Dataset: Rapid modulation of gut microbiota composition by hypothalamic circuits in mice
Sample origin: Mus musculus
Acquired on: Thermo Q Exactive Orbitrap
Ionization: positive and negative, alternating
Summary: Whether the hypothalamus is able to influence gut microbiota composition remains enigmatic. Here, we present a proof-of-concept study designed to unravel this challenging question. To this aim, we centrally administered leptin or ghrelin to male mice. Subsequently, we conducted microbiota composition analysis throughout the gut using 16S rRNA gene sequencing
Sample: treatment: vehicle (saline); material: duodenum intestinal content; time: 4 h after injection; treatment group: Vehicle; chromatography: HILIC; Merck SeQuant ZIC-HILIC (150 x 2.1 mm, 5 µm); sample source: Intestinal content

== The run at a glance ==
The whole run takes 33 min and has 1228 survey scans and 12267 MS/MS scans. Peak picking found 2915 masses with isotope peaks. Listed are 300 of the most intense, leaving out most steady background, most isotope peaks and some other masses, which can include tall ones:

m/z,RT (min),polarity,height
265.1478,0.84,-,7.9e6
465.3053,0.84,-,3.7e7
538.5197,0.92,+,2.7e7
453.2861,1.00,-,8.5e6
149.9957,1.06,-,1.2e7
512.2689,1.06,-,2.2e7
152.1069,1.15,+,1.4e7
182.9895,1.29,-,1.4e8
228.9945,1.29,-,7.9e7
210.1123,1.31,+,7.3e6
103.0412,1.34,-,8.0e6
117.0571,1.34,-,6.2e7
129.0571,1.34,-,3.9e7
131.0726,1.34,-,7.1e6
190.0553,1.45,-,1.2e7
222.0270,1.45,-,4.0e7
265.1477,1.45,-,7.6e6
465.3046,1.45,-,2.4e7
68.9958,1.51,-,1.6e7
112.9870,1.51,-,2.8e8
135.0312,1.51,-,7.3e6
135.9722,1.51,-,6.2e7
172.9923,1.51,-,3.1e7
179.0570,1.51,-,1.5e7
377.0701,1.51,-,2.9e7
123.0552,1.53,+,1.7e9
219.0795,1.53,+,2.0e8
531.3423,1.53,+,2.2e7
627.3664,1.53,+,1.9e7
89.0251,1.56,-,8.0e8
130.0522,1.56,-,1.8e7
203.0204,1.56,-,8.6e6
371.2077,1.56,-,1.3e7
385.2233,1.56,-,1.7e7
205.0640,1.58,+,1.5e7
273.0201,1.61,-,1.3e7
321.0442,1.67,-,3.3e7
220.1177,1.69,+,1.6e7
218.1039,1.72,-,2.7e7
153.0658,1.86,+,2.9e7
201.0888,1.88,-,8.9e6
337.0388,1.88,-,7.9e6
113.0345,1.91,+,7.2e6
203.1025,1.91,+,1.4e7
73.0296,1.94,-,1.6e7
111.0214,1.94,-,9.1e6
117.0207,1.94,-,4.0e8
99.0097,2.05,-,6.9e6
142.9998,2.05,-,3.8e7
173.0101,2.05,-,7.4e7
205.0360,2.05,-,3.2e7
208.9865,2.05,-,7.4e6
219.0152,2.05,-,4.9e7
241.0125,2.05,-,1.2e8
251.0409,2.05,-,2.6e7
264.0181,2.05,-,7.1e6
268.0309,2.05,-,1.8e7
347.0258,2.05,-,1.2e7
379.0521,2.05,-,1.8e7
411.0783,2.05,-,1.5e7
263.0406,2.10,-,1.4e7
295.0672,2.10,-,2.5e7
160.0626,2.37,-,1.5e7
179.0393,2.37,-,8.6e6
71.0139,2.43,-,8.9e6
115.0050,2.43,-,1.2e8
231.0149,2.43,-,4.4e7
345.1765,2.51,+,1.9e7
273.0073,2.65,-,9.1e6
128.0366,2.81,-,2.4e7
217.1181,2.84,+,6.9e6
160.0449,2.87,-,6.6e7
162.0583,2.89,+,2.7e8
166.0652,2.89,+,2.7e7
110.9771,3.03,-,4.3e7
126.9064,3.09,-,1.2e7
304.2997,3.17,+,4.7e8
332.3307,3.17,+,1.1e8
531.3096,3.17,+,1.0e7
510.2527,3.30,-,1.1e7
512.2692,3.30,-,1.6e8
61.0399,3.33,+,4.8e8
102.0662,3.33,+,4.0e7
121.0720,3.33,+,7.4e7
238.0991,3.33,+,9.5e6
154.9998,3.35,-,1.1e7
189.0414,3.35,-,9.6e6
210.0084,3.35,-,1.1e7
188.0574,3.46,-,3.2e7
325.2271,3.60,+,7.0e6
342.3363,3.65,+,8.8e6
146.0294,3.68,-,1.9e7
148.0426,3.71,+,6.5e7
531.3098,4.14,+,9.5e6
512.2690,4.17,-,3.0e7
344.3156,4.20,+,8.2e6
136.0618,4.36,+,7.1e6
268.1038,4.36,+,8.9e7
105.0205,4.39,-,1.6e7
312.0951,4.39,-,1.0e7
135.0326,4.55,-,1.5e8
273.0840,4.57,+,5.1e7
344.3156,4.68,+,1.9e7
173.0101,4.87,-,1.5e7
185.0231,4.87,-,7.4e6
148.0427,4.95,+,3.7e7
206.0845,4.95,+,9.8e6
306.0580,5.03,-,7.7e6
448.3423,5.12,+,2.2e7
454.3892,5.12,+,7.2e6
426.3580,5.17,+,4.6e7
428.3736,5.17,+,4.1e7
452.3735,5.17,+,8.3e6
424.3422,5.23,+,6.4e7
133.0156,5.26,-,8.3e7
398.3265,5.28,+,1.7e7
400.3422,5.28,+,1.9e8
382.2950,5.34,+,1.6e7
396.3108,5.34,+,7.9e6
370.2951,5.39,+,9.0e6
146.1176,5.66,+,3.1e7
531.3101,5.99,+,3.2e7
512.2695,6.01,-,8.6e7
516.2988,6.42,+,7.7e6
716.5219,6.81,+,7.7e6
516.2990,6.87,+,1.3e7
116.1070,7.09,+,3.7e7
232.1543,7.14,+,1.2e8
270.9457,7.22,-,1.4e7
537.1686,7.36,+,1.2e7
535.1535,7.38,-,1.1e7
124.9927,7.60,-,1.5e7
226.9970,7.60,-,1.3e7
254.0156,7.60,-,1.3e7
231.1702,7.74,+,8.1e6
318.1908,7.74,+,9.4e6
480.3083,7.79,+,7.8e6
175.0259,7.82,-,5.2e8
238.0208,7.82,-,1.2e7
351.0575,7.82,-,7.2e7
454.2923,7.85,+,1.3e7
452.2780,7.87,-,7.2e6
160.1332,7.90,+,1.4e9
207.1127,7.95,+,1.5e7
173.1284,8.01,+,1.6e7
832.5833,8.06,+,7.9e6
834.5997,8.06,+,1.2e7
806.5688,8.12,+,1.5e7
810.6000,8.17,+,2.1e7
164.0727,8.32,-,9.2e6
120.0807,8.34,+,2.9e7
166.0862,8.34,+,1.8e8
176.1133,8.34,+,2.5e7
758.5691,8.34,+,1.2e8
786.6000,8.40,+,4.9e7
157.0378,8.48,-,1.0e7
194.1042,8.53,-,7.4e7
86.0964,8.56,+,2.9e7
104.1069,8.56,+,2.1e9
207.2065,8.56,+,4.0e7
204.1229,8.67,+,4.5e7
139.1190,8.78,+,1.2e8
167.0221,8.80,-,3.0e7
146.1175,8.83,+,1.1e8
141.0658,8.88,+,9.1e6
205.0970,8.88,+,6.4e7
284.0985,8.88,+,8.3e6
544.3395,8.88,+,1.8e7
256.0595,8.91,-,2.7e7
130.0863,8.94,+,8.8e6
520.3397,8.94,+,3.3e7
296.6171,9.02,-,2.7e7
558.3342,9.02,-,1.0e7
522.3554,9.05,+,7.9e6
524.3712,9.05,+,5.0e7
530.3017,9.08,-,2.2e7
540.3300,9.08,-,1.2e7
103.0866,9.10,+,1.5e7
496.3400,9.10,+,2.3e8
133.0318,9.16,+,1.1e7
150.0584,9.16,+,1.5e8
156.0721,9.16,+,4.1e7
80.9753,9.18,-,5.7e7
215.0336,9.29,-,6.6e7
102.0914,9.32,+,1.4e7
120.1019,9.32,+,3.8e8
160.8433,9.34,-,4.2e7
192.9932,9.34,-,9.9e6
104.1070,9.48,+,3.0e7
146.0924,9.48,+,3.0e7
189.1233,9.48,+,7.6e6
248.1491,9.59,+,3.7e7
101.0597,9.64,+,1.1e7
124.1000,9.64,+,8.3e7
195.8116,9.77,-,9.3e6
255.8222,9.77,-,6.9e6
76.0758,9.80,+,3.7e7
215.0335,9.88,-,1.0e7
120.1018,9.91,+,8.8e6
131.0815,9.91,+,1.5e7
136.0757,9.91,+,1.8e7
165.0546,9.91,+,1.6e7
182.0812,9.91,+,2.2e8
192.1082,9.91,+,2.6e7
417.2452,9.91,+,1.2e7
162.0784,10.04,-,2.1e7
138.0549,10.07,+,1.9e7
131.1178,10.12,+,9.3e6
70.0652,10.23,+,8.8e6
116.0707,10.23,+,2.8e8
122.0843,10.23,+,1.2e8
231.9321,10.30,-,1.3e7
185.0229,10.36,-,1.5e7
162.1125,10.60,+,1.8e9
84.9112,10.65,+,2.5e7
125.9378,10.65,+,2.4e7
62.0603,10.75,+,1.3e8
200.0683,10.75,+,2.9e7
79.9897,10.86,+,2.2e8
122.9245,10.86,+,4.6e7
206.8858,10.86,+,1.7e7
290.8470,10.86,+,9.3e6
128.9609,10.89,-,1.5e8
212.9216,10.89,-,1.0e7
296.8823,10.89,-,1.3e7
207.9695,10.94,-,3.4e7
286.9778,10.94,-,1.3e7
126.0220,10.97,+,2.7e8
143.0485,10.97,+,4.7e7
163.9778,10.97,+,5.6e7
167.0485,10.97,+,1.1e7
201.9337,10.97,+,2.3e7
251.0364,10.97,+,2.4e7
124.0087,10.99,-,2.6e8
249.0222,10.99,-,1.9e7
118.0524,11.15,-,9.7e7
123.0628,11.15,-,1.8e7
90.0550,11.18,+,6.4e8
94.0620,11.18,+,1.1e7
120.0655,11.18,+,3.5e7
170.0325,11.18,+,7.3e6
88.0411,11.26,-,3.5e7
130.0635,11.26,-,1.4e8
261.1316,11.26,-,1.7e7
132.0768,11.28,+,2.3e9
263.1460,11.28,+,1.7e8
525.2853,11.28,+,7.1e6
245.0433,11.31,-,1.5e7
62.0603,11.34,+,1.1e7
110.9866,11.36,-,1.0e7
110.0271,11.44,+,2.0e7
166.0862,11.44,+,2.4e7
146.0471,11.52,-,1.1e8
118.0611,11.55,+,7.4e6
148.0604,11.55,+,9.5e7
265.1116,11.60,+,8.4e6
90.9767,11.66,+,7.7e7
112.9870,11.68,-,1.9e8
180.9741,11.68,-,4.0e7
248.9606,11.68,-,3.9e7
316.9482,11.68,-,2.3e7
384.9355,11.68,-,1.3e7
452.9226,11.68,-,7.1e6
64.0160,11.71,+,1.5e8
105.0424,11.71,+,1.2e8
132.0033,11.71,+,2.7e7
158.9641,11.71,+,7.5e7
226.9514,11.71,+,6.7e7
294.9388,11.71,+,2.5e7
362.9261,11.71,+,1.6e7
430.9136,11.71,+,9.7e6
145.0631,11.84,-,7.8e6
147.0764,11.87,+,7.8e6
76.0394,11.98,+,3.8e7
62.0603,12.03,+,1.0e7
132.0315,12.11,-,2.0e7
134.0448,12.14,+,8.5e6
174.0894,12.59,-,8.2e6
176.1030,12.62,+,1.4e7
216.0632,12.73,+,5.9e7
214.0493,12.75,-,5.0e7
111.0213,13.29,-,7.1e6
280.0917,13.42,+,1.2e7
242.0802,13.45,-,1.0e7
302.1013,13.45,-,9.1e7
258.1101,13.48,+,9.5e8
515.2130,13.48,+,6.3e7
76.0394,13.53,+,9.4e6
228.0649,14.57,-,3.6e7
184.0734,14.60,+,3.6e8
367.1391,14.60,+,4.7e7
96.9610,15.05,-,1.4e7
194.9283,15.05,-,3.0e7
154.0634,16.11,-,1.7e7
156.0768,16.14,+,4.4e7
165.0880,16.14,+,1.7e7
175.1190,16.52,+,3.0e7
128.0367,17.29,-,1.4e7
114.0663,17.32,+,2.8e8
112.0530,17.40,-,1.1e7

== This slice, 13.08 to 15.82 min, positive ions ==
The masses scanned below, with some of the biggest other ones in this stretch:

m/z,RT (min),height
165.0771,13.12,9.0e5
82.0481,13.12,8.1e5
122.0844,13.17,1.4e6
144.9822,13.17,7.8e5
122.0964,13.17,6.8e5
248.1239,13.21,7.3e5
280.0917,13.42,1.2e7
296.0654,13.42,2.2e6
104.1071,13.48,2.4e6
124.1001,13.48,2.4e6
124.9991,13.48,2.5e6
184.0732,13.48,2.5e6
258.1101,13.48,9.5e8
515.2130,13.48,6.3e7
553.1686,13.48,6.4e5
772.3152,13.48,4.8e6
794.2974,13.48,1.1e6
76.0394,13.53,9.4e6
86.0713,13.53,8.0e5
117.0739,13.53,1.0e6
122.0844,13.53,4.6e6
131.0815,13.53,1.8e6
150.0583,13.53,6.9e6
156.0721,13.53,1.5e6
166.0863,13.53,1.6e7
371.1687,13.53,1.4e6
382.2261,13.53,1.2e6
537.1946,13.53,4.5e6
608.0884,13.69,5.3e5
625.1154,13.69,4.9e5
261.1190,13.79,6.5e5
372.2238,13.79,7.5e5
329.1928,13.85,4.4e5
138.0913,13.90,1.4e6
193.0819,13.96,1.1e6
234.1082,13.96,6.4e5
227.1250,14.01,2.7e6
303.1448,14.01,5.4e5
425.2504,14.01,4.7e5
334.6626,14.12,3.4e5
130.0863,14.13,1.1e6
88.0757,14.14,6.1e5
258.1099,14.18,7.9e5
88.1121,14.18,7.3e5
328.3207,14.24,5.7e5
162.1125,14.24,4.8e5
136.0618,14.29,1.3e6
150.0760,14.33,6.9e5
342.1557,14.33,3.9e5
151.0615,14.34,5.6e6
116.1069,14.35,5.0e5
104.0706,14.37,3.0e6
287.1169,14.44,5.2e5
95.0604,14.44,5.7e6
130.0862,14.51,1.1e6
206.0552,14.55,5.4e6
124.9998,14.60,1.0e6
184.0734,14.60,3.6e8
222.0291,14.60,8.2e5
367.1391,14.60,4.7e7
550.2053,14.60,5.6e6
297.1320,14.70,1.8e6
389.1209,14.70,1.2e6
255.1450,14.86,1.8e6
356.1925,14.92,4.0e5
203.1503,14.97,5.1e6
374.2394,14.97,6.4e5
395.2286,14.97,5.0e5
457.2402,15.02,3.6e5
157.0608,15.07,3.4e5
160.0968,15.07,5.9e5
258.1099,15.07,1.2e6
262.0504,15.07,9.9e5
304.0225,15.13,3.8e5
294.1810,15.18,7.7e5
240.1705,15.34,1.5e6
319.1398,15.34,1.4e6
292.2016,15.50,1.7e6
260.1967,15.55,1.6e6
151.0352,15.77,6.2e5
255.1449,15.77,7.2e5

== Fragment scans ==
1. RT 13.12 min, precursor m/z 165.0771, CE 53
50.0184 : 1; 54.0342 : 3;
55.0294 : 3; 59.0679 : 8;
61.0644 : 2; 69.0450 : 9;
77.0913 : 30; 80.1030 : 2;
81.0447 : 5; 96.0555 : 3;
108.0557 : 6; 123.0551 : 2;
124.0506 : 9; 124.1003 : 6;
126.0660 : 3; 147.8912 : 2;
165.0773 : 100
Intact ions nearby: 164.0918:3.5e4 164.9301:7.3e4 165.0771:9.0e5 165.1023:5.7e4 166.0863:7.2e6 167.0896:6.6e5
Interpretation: Ion C7H9N4O+, likely [M+H]+ of C7H8N4O; structure open.

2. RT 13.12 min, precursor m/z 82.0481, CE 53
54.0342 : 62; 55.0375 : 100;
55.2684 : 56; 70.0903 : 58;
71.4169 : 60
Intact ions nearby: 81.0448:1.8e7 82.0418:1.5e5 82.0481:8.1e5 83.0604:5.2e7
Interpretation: Composition C4H5N2+; not identified further. The selected precursor is its M+1 isotope peak.

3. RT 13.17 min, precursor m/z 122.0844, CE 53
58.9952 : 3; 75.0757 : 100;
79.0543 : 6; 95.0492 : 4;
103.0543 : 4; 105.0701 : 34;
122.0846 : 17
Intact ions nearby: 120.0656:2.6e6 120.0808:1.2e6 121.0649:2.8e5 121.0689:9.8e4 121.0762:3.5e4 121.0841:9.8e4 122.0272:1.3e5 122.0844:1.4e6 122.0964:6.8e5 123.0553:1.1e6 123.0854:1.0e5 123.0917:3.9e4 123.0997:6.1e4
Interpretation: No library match. No confident formula. Small ions: 79.0543 C6H7+.

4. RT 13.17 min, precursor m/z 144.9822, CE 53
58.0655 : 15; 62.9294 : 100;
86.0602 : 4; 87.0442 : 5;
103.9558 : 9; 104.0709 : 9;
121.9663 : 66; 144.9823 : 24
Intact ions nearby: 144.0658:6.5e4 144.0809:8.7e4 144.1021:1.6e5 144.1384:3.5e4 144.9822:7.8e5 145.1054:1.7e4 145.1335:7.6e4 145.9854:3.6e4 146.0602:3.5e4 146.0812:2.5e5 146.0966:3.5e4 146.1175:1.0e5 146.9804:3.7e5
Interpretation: Reads as inorganic or metal-containing ion. A better scan would help confirm this.

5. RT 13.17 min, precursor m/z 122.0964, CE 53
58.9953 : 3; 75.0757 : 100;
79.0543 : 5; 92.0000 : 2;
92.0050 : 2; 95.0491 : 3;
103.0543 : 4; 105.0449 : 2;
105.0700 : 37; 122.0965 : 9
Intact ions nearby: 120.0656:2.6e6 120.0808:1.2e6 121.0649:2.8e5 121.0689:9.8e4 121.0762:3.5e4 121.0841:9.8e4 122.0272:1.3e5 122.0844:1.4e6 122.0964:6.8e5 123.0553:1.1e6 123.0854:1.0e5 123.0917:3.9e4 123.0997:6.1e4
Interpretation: Composition C8H12N+; not identified further. A better scan would help confirm this. Some main peaks are unassigned, so the spectrum may be mixed. The spectrum may be mixed.

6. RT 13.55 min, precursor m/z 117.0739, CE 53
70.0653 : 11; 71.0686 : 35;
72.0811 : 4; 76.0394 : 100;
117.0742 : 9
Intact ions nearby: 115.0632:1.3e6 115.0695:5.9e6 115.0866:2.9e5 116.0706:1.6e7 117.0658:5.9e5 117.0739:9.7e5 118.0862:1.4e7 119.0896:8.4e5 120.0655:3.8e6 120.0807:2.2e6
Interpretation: Ion C5H10NO2+, likely [M+H]+ of C5H9NO2; structure open. Class: Carboxylic acids and derivatives. The selected precursor is its M+1 isotope peak.

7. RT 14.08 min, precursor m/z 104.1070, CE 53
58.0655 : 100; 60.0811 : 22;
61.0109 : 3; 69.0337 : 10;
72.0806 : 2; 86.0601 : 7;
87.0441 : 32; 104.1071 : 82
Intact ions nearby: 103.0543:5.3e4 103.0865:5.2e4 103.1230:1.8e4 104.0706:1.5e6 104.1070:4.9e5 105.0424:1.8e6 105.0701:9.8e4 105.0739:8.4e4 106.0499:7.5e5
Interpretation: Choline, C[N+](C)(C)CCO; C5H14NO, [M]+. No standard was run. Class: Organonitrogen compounds.
Structure candidates for C5H14NO [M]+, most likely first: Choline, C[N+](C)(C)CCO: 0.94; something else: 0.06
Peaks: m/z 104.1071 C5H14NO+ precursor; m/z 60.0811 C3H10N+ protonated trimethylamine; m/z 58.0655 C3H8N+ dimethyliminium

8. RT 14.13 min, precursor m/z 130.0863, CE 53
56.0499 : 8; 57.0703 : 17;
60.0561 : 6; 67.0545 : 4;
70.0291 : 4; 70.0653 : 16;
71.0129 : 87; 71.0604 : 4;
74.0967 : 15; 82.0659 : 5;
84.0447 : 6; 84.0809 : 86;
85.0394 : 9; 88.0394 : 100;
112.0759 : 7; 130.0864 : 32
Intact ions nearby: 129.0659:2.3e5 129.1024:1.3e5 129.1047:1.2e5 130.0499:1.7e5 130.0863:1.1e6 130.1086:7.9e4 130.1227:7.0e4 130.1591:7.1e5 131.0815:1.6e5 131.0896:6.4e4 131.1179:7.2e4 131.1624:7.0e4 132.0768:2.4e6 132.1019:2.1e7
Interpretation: Ion C6H12NO2+, likely [M+H]+ of C6H11NO2; structure open. Class: Carboxylic acids and derivatives.
Structure candidates for C6H11NO2 [M+H]+, most likely first: Pipecolic acid, O=C(O)C1CCCCN1: 0.33; 2-iminohexanoic acid, CCCCC(=N)C(=O)O: 0.04; something else: 0.63
Peaks: m/z 130.0864 C6H12NO2+ precursor; m/z 112.0759 C6H10NO+ (loss of H2O); m/z 88.0394 C3H6NO2+ (loss of C3H6); m/z 84.0809 C5H10N+ (loss of CH2O2); m/z 84.0447 C4H6NO+ (loss of C2H6O); m/z 82.0659 C5H8N+ (loss of CH4O2); m/z 74.0967 C4H12N+ (loss of C2O2); m/z 71.0129 C3H3O2+ (loss of C3H9N); m/z 70.0653 C4H8N+ (loss of C2H4O2); m/z 70.0291 C3H4NO+ (loss of C3H8O); m/z 67.0545 C5H7+ (loss of CH5NO2); m/z 57.0703 C4H9+ (loss of C2H3NO2); m/z 56.0499 C3H6N+ (loss of C3H6O2)

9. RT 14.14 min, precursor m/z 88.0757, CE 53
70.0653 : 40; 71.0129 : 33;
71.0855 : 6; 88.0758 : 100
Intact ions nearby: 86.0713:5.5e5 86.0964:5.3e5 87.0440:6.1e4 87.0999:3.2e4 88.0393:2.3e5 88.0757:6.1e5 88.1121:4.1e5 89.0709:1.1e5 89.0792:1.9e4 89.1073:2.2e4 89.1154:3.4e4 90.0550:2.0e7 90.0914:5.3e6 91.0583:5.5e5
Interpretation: Ion C4H10NO+, likely [M+H]+ of C4H9NO; structure open.
Structure candidates for C4H9NO [M+H]+, most likely first: 2-(1-Aziridinyl)ethanol, OCCN1CC1: 0.32; pyrrolidin-3-ol, OC1CCNC1: 0.06; 3-aminobutan-2-one, CC(=O)C(C)N: 0.05; something else: 0.57
Peaks: m/z 88.0758 C4H10NO+ precursor; m/z 70.0653 C4H8N+ (loss of H2O)

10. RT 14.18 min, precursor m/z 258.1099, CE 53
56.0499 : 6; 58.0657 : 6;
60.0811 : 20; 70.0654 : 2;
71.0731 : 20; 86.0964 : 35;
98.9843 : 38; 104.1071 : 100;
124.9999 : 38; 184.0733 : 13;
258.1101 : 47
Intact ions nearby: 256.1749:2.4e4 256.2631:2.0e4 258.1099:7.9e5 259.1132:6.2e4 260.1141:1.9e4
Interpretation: C8H21NO6P, seen as [M]+. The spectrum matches Glycero-3-phosphocholine, C[N+](C)(C)CCOP(=O)(O)OCC(O)CO (MSI level 2). Stereochemistry is not determined. (Glycerophospholipids).
Peaks: m/z 258.1101 C8H21NO6P+ precursor; m/z 184.0733 C5H15NO4P+ phosphocholine head group; m/z 124.9999 C2H6O4P+ (loss of C6H15NO2); m/z 104.1071 C5H14NO+ choline; m/z 98.9843 H4O4P+ (loss of C8H17NO2); m/z 86.0964 C5H12N+ (loss of C3H9O6P); m/z 60.0811 C3H10N+ protonated trimethylamine; m/z 58.0657 C3H8N+ dimethyliminium; m/z 56.0499 C3H6N+

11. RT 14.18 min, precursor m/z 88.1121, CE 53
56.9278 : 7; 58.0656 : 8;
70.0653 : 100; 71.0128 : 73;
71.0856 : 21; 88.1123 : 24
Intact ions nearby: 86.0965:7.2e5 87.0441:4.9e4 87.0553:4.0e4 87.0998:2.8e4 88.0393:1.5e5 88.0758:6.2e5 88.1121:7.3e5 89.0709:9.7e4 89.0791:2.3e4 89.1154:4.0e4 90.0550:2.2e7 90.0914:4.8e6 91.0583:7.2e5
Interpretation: Composition C5H14N+; not identified further. The spectrum may be mixed.

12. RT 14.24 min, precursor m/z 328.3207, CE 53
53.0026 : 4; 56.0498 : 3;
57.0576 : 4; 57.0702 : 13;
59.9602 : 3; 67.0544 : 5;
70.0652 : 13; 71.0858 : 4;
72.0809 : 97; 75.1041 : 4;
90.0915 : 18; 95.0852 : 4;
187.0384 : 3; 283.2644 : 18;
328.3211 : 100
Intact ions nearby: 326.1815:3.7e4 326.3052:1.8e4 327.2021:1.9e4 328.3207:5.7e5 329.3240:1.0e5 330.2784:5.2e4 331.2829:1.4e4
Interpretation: Ion C20H42NO2+, likely [M+H]+ of C20H41NO2; structure open. Class: Fatty Acyls.
Structure candidates for C20H41NO2 [M+H]+, most likely first: 2-(dimethylamino)ethyl hexadecanoate, CCCCCCCCCCCCCCCC(=O)OCCN(C)C: 0.16; 1-(dimethylamino)ethyl hexadecanoate, CCCCCCCCCCCCCCCC(=O)OC(C)N(C)C: 0.09; something else: 0.75
Peaks: m/z 328.3211 C20H42NO2+ precursor; m/z 283.2644 C18H35O2+ (loss of C2H7N); m/z 95.0852 C7H11+; m/z 90.0915 C4H12NO+; m/z 72.0809 C4H10N+; m/z 71.0858 C5H11+; m/z 70.0652 C4H8N+; m/z 67.0544 C5H7+; m/z 57.0702 C4H9+; m/z 53.0026 C3HO+

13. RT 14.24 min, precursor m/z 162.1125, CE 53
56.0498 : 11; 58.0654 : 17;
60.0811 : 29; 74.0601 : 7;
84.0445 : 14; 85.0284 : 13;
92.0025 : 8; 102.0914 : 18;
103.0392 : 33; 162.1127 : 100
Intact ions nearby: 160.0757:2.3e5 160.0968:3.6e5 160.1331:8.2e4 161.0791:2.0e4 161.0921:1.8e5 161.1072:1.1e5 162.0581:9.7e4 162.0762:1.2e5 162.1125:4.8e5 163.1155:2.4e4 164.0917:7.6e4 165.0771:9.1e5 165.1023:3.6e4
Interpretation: Composition C7H16NO3+; not identified further. Class: Organonitrogen compounds.
Peaks: m/z 162.1127 C7H16NO3+ precursor; m/z 103.0392 C4H7O3+ (loss of C3H9N); m/z 102.0914 C5H12NO+ (loss of C2H4O2); m/z 85.0284 C4H5O2+; m/z 84.0445 C4H6NO+; m/z 74.0601 C3H8NO+ (loss of C4H8O2); m/z 60.0811 C3H10N+ (loss of C4H6O3); m/z 58.0654 C3H8N+ (loss of C4H8O3); m/z 56.0498 C3H6N+ (loss of C4H10O3)

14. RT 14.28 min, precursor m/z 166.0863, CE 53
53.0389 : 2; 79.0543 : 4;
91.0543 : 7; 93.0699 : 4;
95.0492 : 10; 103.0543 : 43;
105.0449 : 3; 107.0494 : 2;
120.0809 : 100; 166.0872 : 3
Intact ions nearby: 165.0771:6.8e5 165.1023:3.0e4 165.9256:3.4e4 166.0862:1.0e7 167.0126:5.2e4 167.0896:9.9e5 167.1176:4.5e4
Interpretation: [M+H]+, C9H11NO2, NC(Cc1ccccc1)C(=O)O, Phenylalanine [level 2]. (Carboxylic acids and derivatives).
Peaks: m/z 166.0872 C9H12NO2+ precursor; m/z 120.0809 C8H10N+ phenylalanine immonium; m/z 107.0494 C7H7O+ (loss of C2H5NO); m/z 103.0543 C8H7+ (loss of CH5NO2); m/z 95.0492 C6H7O+ (loss of C3H5NO); m/z 93.0699 C7H9+ (piece *Cc1ccccc1); m/z 91.0543 C7H7+ benzyl/tropylium; m/z 79.0543 C6H7+ (piece *c1ccccc1); m/z 53.0389 C4H5+ (loss of C5H7NO2)

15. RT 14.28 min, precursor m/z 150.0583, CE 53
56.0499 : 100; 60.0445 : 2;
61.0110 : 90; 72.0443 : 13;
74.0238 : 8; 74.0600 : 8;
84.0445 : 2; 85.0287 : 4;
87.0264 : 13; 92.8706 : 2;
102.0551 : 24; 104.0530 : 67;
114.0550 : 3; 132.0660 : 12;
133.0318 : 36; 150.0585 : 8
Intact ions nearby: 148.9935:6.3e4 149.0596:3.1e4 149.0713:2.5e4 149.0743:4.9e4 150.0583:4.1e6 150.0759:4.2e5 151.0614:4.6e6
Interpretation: Putatively Methionine (C5H11NO2S, [M+H]+): CSCCC(N)C(=O)O. Class: Carboxylic acids and derivatives.
Peaks: m/z 150.0585 C5H12NO2S+ precursor; m/z 133.0318 C5H9O2S+ (loss of NH3); m/z 104.0530 C4H10NS+ (loss of CH2O2); m/z 102.0551 C4H8NO2+ (loss of CH4S); m/z 87.0264 C4H7S+ (loss of CH5NO2); m/z 85.0287 C4H5O2+; m/z 84.0445 C4H6NO+; m/z 74.0600 C3H8NO+ (loss of C2H4OS); m/z 74.0238 C2H4NO2+ (loss of C3H8S); m/z 61.0110 C2H5S+ (loss of C3H7NO2); m/z 56.0499 C3H6N+ (loss of C2H6O2S)

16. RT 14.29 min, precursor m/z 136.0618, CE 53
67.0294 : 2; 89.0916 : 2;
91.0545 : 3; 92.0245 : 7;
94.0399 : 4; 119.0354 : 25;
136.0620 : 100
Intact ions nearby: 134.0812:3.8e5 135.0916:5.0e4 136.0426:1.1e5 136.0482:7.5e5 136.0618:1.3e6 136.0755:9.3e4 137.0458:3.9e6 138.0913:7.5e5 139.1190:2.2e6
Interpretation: Composition C5H6N5+; not identified further. Class: Imidazopyrimidines.
Peaks: m/z 136.0620 C5H6N5+ precursor; m/z 119.0354 C5H3N4+ (loss of NH3); m/z 94.0399 C4H4N3+ (loss of CH2N2); m/z 92.0245 C4H2N3+ (loss of CH4N2); m/z 67.0294 C3H3N2+ (loss of C2H3N3)

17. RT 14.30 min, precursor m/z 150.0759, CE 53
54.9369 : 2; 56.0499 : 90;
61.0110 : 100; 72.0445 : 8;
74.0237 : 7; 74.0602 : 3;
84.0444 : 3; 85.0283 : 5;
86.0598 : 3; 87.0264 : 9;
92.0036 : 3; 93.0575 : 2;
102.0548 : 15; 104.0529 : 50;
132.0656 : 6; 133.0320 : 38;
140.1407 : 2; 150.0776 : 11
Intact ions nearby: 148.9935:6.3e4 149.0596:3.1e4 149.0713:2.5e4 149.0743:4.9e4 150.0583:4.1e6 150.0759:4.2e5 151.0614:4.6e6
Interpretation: Ion C5H12NO4+, likely [M+H]+ of C5H11NO4; structure open. Some main peaks are unassigned, so the spectrum may be mixed. The spectrum may be mixed.

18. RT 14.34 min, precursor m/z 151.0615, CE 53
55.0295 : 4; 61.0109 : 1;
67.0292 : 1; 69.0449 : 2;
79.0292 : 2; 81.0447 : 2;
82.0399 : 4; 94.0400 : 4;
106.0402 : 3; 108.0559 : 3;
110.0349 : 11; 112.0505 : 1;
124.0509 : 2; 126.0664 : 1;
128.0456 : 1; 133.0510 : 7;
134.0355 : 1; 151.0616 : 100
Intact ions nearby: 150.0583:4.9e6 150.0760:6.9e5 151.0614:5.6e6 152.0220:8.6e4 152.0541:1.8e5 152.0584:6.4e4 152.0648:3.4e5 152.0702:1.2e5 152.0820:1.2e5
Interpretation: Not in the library, but it fragments like Hypoxanthine (O=c1[nH]cnc2[nH]cnc12) offset by +14.0157 = +CH2. Ion C6H7N4O+, neutral C6H6N4O. The link is tentative.
Peaks: m/z 151.0616 C6H7N4O+ precursor; m/z 134.0355 C6H4N3O+ (loss of NH3); m/z 133.0510 C6H5N4+ (loss of H2O); m/z 124.0509 C5H6N3O+ (loss of HCN); m/z 110.0349 C4H4N3O+ (loss of C2H3N); m/z 108.0559 C5H6N3+ (loss of HNCO); m/z 106.0402 C5H4N3+ (loss of CH3NO); m/z 94.0400 C4H4N3+ (loss of C2H3NO); m/z 82.0399 C3H4N3+ (loss of C3H3NO); m/z 81.0447 C4H5N2+ (loss of C2H2N2O); m/z 79.0292 C4H3N2+ (loss of C2H4N2O); m/z 69.0449 C3H5N2+ (loss of C3H2N2O); m/z 67.0292 C3H3N2+ (loss of C3H4N2O); m/z 55.0295 C2H3N2+ (loss of C4H4N2O)

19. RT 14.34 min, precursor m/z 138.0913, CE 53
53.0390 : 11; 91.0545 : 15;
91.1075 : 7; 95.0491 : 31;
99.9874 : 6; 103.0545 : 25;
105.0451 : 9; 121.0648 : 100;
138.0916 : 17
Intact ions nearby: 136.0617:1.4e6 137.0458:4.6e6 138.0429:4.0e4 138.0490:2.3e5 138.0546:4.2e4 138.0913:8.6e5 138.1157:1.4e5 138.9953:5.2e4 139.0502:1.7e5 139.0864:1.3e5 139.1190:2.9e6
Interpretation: Composition C8H12NO+; not identified further. Class: Benzene and substituted derivatives.
Peaks: m/z 138.0916 C8H12NO+ precursor; m/z 121.0648 C8H9O+ (loss of NH3); m/z 103.0545 C8H7+ (loss of H2O + NH3); m/z 95.0491 C6H7O+ (loss of C2H5N); m/z 91.0545 C7H7+ (loss of CH5NO); m/z 53.0390 C4H5+ (loss of C4H7NO)

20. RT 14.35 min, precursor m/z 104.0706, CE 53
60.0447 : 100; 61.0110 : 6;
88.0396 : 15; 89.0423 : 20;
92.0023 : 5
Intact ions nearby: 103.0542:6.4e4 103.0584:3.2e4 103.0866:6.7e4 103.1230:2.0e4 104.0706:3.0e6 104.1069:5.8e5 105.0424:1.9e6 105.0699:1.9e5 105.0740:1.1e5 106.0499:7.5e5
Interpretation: Composition C4H10NO2+; not identified further.
Peaks: m/z 88.0396 C3H6NO2+ (loss of CH4); m/z 60.0447 C2H6NO+ (loss of C2H4O)

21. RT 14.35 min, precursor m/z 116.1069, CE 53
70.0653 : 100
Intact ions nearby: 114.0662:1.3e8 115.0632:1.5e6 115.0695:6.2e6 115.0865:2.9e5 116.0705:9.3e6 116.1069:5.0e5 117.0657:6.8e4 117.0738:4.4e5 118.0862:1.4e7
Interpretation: Composition C6H14NO+; not identified further.
Peaks: m/z 70.0653 C4H8N+ (loss of C2H6O)

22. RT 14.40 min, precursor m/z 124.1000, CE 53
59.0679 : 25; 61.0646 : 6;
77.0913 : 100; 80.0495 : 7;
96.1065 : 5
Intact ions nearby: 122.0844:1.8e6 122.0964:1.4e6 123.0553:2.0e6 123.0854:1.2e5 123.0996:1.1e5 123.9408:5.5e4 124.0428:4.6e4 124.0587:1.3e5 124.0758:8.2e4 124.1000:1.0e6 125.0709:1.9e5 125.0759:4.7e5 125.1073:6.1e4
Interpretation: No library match. No confident formula. Small ions: 80.0495 C5H6N+.

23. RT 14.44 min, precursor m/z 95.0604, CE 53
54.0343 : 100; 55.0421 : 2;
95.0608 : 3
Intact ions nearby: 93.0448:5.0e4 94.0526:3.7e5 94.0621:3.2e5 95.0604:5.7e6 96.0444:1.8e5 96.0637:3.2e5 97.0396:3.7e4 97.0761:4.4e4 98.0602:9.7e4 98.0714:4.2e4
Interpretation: Composition C5H7N2+; not identified further.
Peaks: m/z 95.0608 C5H7N2+ precursor; m/z 54.0343 C3H4N+ (loss of C2H3N)

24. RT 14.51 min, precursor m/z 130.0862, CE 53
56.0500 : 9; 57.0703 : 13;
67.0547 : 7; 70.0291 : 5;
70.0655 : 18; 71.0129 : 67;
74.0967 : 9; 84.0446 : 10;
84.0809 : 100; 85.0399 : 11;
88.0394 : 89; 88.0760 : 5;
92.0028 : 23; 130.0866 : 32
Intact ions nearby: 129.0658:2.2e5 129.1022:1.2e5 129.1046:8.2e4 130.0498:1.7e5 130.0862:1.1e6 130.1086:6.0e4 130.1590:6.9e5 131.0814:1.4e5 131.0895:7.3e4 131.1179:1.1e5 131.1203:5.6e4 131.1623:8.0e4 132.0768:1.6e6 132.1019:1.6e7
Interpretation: Ion C6H12NO2+, likely [M+H]+ of C6H11NO2; structure open. Class: Carboxylic acids and derivatives.
Structure candidates for C6H11NO2 [M+H]+, most likely first: Pipecolic acid, O=C(O)C1CCCCN1: 0.33; 2-iminohexanoic acid, CCCCC(=N)C(=O)O: 0.04; something else: 0.63
Peaks: m/z 130.0866 C6H12NO2+ precursor; m/z 88.0760 C4H10NO+ (loss of C2H2O); m/z 88.0394 C3H6NO2+ (loss of C3H6); m/z 84.0809 C5H10N+ (loss of CH2O2); m/z 84.0446 C4H6NO+ (loss of C2H6O); m/z 74.0967 C4H12N+ (loss of C2O2); m/z 71.0129 C3H3O2+ (loss of C3H9N); m/z 70.0655 C4H8N+ (loss of C2H4O2); m/z 70.0291 C3H4NO+ (loss of C3H8O); m/z 67.0547 C5H7+ (loss of CH5NO2); m/z 57.0703 C4H9+ (loss of C2H3NO2); m/z 56.0500 C3H6N+ (loss of C3H6O2)

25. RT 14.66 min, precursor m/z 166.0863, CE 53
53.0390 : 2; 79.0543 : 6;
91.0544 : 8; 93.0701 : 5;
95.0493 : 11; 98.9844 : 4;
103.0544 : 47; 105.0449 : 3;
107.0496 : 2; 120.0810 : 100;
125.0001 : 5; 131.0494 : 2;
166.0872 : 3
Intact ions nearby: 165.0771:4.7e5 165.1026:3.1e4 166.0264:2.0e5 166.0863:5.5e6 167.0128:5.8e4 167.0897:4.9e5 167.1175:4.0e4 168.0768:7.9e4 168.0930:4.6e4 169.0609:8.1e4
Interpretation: C9H11NO2, seen as [M+H]+. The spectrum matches Phenylalanine, NC(Cc1ccccc1)C(=O)O (MSI level 2). Compound class: Organic acids and derivatives > Carboxylic acids and derivatives.
Peaks: m/z 166.0872 C9H12NO2+ precursor; m/z 120.0810 C8H10N+ phenylalanine immonium; m/z 107.0496 C7H7O+ (loss of C2H5NO); m/z 103.0544 C8H7+ (loss of CH5NO2); m/z 95.0493 C6H7O+ (loss of C3H5NO); m/z 93.0701 C7H9+ (piece *Cc1ccccc1); m/z 91.0544 C7H7+ benzyl/tropylium; m/z 79.0543 C6H7+ (piece *c1ccccc1); m/z 53.0390 C4H5+ (loss of C5H7NO2)

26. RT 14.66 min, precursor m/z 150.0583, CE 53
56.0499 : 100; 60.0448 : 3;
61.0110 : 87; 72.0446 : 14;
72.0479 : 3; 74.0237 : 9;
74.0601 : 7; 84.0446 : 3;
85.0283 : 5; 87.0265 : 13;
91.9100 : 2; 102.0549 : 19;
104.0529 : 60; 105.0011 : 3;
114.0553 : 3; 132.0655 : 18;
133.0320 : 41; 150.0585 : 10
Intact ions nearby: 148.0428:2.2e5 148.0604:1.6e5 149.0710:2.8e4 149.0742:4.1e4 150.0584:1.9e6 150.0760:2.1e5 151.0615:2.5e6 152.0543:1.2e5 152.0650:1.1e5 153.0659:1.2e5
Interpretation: C5H11NO2S, seen as [M+H]+. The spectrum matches Methionine, CSCCC(N)C(=O)O (MSI level 2). Belongs to Organic acids and derivatives > Carboxylic acids and derivatives.
Peaks: m/z 150.0585 C5H12NO2S+ precursor; m/z 133.0320 C5H9O2S+ (loss of NH3); m/z 105.0011 C3H5O2S+ (loss of C2H7N); m/z 104.0529 C4H10NS+ (loss of CH2O2); m/z 102.0549 C4H8NO2+ (loss of CH4S); m/z 87.0265 C4H7S+ (loss of CH5NO2); m/z 85.0283 C4H5O2+; m/z 84.0446 C4H6NO+; m/z 74.0601 C3H8NO+ (loss of C2H4OS); m/z 74.0237 C2H4NO2+ (loss of C3H8S); m/z 61.0110 C2H5S+ (loss of C3H7NO2); m/z 56.0499 C3H6N+ (loss of C2H6O2S)

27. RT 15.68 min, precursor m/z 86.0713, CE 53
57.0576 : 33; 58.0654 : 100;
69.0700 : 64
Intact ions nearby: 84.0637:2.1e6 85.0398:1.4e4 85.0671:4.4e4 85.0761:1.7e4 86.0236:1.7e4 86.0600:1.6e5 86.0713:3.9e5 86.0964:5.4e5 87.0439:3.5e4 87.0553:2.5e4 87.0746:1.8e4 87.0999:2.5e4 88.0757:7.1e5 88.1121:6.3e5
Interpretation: Composition C3H8N3+; not identified further. Possibly formed in the source. The spectrum may be mixed.

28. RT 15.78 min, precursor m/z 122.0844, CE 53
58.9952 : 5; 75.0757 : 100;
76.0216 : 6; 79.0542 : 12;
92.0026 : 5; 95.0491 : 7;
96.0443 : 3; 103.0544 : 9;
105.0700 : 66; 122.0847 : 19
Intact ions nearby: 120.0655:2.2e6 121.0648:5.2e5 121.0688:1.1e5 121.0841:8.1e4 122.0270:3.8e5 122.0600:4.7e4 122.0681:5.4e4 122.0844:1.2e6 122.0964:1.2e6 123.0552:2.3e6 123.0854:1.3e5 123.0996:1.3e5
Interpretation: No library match. No confident formula. Small ions: 79.0542 C6H7+. The spectrum may be mixed.

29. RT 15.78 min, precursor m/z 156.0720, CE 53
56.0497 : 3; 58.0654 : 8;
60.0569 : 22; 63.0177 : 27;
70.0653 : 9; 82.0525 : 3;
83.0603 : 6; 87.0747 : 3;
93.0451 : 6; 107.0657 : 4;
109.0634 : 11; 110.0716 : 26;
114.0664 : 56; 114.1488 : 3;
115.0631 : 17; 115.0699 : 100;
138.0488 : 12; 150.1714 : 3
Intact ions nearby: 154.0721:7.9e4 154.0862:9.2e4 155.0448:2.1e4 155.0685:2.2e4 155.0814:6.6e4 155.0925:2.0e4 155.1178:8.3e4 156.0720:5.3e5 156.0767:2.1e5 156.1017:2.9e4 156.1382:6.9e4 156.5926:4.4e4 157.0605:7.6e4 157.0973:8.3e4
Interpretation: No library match. No confident formula. Small ions: 83.0603 C4H7N2+.

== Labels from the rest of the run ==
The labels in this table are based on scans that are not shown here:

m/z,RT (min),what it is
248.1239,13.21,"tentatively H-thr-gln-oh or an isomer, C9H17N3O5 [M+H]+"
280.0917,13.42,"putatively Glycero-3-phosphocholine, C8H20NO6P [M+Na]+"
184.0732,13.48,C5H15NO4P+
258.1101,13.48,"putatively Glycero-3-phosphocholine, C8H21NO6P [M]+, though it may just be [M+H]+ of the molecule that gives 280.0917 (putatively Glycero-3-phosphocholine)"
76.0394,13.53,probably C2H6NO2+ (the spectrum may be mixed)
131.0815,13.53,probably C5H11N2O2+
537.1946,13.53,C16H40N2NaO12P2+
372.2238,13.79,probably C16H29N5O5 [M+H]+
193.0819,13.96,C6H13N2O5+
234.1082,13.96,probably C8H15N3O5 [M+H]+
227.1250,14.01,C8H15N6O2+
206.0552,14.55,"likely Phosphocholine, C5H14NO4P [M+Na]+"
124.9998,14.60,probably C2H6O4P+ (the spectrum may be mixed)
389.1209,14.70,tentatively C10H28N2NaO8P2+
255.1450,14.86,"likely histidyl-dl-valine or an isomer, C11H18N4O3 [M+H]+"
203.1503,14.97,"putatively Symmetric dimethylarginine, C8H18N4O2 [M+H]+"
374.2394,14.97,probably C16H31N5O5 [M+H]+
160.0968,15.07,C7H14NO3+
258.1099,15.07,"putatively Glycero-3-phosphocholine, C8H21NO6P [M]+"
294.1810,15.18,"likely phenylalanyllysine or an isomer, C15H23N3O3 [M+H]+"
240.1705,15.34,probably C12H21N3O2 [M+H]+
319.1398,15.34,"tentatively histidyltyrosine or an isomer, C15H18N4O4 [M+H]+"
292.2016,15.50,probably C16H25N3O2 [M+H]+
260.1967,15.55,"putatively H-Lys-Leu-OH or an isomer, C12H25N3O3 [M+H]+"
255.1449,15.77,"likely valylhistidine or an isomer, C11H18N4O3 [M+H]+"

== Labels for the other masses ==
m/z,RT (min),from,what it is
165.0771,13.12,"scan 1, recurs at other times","probably C7H8N4O [M+H]+ (perhaps background, or a peak's tail)"
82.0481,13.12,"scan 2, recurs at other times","perhaps an isotope peak of C4H5N2+ (perhaps background, or a peak's tail)"
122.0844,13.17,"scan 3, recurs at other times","no label (perhaps background, or a peak's tail)"
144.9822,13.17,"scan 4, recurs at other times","probably an inorganic or metal-containing ion (perhaps background, or a peak's tail)"
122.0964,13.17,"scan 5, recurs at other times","probably C8H12N+ (the spectrum may be mixed) (perhaps background, or a peak's tail)"
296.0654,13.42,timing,probably [M+K]+ of the molecule that gives 280.0917 (putatively Glycero-3-phosphocholine)
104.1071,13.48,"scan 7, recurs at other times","Choline, C5H14NO [M]+ (perhaps background, or a peak's tail)"
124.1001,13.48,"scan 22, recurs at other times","no label (perhaps background, or a peak's tail)"
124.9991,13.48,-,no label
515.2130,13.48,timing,probably [2M+H]+ of the molecule that gives 280.0917 (putatively Glycero-3-phosphocholine)
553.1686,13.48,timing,probably [2M+K]+ of the molecule that gives 280.0917 (putatively Glycero-3-phosphocholine)
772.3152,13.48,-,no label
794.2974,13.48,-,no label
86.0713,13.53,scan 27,probably C3H8N3+ (the spectrum may be mixed)
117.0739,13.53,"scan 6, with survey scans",probably an isotope peak of 116.0706
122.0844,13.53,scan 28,no label
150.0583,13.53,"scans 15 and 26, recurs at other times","putatively Methionine, C5H11NO2S [M+H]+ (perhaps background, or a peak's tail)"
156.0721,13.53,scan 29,no label
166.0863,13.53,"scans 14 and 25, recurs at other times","putatively Phenylalanine, C9H11NO2 [M+H]+ (perhaps background, or a peak's tail)"
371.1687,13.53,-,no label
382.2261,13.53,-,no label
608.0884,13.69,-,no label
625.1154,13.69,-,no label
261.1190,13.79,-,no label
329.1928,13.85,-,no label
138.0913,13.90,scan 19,C8H12NO+
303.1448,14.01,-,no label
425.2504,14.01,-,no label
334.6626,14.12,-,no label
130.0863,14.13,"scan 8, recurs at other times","probably C6H11NO2 [M+H]+ (perhaps background, or a peak's tail)"
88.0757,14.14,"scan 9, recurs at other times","probably C4H9NO [M+H]+ (perhaps background, or a peak's tail)"
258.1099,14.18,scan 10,"putatively Glycero-3-phosphocholine, C8H21NO6P [M]+"
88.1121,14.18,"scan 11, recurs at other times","probably C5H14N+ (the spectrum may be mixed) (perhaps background, or a peak's tail)"
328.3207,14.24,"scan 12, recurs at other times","probably C20H41NO2 [M+H]+ (perhaps background, or a peak's tail)"
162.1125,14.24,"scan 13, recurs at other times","C7H16NO3+ (perhaps background, or a peak's tail)"
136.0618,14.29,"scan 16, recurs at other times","C5H6N5+ (perhaps background, or a peak's tail)"
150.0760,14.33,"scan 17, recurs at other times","probably C5H11NO4 [M+H]+ (the spectrum may be mixed) (perhaps background, or a peak's tail)"
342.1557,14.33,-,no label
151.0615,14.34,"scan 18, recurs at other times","C6H7N4O+ (perhaps background, or a peak's tail)"
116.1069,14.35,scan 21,C6H14NO+
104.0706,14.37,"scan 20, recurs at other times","C4H10NO2+ (perhaps background, or a peak's tail)"
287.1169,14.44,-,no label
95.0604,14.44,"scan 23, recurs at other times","C5H7N2+ (perhaps background, or a peak's tail)"
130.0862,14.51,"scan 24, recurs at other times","probably C6H11NO2 [M+H]+ (perhaps background, or a peak's tail)"
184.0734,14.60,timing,probably [M+H]+ of the molecule that gives 206.0552 (likely Phosphocholine)
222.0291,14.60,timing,probably [M+K]+ of the molecule that gives 206.0552 (likely Phosphocholine)
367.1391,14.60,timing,probably [2M+H]+ of the molecule that gives 206.0552 (likely Phosphocholine)
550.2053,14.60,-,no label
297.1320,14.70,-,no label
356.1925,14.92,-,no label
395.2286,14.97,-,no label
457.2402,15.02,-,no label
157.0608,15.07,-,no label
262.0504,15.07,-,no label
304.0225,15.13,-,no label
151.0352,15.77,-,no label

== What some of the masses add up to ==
- At 13.42 min, 4 masses probably come from one molecule, putatively Glycero-3-phosphocholine (C8H20NO6P): 280.0917 [M+Na]+, 296.0654 [M+K]+, 515.2130 [2M+H]+ and 553.1686 [2M+K]+.
- At 14.55 min, 4 masses probably come from one molecule, likely Phosphocholine (C5H14NO4P): 206.0552 [M+Na]+, 184.0734 [M+H]+, 222.0291 [M+K]+ and 367.1391 [2M+H]+.